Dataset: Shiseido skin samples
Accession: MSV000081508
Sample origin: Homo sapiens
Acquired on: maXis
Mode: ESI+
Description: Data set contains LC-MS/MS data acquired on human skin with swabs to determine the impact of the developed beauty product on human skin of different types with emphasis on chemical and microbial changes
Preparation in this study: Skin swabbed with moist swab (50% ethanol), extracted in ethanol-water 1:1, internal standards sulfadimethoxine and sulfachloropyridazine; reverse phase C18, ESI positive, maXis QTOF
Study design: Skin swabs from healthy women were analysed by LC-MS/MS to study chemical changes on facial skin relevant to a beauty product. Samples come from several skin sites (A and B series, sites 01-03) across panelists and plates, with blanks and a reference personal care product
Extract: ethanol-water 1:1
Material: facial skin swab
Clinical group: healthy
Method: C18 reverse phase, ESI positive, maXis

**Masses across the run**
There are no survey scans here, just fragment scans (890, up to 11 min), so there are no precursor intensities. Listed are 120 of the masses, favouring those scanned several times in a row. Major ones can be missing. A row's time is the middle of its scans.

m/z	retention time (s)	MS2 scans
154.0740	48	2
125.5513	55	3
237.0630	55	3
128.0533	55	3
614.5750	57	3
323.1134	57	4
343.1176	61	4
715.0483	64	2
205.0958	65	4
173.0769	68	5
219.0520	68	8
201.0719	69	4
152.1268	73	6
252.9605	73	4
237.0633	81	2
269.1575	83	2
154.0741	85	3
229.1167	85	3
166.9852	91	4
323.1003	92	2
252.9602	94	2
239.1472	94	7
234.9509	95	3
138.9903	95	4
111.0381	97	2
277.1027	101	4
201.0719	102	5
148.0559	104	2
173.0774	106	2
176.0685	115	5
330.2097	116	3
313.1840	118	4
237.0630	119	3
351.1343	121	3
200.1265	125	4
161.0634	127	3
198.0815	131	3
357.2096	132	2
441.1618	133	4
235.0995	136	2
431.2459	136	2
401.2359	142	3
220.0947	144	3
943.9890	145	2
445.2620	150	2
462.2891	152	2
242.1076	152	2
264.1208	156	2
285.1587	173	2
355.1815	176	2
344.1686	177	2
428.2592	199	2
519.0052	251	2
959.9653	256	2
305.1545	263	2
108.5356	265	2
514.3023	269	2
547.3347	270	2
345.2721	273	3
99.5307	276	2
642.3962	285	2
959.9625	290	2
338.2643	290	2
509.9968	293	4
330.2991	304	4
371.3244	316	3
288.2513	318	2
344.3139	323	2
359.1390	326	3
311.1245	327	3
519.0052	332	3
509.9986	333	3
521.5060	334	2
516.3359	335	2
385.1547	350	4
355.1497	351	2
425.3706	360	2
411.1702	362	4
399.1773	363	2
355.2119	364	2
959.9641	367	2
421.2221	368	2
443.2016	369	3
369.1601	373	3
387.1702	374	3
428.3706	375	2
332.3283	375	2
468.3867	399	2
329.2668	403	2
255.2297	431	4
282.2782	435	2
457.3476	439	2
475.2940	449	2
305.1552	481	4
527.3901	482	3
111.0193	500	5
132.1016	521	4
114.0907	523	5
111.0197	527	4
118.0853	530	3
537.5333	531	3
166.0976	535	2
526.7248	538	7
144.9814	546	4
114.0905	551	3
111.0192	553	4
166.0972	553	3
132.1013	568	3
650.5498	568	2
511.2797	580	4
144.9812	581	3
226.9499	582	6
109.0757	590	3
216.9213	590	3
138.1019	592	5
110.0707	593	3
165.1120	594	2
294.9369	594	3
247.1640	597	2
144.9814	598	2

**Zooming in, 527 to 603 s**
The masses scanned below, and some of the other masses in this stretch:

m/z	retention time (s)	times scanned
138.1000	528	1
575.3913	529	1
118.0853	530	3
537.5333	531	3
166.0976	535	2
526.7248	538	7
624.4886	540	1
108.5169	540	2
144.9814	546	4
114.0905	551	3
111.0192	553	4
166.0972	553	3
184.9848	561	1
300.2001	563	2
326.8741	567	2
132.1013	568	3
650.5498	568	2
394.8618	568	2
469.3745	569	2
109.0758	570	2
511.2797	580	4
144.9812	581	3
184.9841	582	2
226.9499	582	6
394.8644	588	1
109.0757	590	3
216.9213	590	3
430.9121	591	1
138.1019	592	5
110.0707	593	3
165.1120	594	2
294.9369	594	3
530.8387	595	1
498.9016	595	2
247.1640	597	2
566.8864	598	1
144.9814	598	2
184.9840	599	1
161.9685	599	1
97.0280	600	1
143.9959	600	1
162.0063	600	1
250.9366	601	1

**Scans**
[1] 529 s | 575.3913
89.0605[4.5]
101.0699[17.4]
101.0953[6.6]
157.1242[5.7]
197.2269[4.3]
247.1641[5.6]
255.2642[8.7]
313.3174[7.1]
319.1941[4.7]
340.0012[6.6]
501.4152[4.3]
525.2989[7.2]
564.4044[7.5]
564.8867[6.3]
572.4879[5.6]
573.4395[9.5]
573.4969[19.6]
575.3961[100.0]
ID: Small ions: 157.1242 C9H17O2+, 101.0699 C4H9N2O+, 89.0605 C4H9O2+. Possible markers: 89.0605 (polyethylene glycol unit).

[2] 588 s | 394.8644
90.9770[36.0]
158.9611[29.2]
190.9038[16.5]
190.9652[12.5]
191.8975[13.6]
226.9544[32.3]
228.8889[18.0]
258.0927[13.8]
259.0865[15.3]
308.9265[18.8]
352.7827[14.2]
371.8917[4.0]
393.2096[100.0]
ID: Likely inorganic or metal-containing ion.

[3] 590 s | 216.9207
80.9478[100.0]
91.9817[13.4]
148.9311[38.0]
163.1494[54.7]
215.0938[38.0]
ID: Likely salt cluster ion: C2H2O4ClNa4+. A better scan would help confirm this.

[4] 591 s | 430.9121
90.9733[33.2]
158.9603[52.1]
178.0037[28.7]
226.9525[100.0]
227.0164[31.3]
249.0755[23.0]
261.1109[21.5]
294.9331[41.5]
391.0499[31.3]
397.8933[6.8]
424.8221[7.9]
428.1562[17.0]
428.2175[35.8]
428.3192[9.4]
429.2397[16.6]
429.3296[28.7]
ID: Likely salt cluster ion. A better scan would help confirm this.

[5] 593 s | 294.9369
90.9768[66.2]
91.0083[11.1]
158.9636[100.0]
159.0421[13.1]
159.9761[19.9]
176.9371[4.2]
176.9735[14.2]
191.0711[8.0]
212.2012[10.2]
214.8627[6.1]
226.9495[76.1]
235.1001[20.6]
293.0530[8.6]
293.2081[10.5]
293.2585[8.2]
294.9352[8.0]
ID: Likely salt cluster ion. A better scan would help confirm this.

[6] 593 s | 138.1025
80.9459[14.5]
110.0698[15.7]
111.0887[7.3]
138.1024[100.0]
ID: C7H12N3+; most likely C7H11N3 as [M+H]+. No structure assigned.

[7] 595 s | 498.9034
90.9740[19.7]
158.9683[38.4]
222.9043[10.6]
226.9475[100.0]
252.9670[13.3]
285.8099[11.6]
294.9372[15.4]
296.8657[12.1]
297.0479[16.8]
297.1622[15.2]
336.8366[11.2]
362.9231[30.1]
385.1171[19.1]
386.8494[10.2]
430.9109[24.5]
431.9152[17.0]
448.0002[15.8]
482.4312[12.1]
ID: Likely salt cluster ion. A better scan would help confirm this.

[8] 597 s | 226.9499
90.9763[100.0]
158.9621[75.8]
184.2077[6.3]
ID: Likely salt cluster ion. A better scan would help confirm this.

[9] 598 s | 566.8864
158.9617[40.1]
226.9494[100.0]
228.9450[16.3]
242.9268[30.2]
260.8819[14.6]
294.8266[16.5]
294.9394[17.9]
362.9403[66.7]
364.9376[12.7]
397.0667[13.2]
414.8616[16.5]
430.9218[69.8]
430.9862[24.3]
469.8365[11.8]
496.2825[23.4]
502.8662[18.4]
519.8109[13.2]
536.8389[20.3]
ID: Likely salt cluster ion. A better scan would help confirm this.

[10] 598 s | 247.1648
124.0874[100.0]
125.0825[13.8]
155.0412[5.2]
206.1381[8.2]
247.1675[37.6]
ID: Best ion formula, uncertain: C12H19N6+.

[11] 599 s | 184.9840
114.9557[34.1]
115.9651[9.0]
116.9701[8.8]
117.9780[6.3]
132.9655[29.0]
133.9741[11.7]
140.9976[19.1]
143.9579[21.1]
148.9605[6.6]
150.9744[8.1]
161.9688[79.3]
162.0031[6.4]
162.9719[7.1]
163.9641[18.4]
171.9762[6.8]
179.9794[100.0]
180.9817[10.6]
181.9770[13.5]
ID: Likely inorganic or metal-containing ion.

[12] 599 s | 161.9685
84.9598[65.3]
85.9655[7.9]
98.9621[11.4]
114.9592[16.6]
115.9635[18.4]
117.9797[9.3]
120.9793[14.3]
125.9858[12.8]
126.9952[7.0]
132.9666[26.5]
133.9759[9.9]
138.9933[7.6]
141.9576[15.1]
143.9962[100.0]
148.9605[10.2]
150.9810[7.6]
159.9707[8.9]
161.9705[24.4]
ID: Likely inorganic or metal-containing ion.

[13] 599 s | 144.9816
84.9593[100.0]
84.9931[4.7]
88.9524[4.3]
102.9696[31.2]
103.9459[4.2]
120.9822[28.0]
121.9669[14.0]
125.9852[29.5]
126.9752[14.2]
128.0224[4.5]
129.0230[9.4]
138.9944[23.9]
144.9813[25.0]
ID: Likely inorganic or metal-containing ion.

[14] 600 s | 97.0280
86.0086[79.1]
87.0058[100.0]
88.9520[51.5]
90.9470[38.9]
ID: Best ion formula, uncertain: C5H5O2+. A better scan would help confirm this.

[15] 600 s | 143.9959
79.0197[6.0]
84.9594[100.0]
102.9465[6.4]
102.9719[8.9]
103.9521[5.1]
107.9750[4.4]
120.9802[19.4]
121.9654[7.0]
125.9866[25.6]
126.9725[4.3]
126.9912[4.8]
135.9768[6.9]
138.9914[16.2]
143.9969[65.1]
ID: Likely inorganic or metal-containing ion.

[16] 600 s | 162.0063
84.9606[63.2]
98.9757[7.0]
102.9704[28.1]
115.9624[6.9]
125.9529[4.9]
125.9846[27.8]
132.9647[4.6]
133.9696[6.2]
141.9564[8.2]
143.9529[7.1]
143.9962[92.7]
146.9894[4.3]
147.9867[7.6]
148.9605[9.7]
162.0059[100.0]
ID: Likely inorganic or metal-containing ion.

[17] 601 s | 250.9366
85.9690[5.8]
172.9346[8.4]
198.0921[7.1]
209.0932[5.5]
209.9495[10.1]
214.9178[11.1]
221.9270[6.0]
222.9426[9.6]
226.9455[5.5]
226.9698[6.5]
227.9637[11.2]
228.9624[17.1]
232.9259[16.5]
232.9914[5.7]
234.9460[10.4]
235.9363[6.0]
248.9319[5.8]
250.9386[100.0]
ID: Mass differences fit H2O to 232.9259, CO to 222.9426. Best ion formula, uncertain: C4H5NaO7PS+. A better scan would help confirm this.

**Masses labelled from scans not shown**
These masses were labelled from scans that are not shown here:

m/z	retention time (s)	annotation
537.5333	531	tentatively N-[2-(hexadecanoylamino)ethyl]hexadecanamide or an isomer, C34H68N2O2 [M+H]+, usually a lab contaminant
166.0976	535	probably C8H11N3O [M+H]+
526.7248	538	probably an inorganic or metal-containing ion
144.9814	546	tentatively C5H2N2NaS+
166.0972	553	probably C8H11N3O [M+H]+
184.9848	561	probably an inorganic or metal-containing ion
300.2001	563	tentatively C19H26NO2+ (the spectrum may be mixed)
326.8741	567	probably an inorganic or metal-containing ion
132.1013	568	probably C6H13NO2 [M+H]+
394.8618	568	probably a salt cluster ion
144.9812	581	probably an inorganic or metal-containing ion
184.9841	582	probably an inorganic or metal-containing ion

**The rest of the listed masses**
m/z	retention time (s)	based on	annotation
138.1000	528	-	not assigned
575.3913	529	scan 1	not assigned
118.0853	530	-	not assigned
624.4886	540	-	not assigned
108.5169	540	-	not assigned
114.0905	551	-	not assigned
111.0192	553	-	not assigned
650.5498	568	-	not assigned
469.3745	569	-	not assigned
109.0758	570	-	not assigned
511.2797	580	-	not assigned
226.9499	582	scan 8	probably a salt cluster ion
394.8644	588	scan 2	probably an inorganic or metal-containing ion
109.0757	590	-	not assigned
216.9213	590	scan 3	probably a salt cluster ion
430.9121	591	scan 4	probably a salt cluster ion
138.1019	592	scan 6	probably C7H11N3 [M+H]+
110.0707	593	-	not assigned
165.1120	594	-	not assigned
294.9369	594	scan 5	probably a salt cluster ion
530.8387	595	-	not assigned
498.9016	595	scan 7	probably a salt cluster ion
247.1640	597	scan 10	tentatively C12H19N6+
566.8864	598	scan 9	probably a salt cluster ion
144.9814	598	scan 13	probably an inorganic or metal-containing ion
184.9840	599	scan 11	probably an inorganic or metal-containing ion
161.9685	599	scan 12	probably an inorganic or metal-containing ion
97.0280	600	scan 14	tentatively C5H5O2+
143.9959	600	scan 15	probably an inorganic or metal-containing ion
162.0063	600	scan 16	probably an inorganic or metal-containing ion
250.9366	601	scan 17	tentatively C4H5NaO7PS+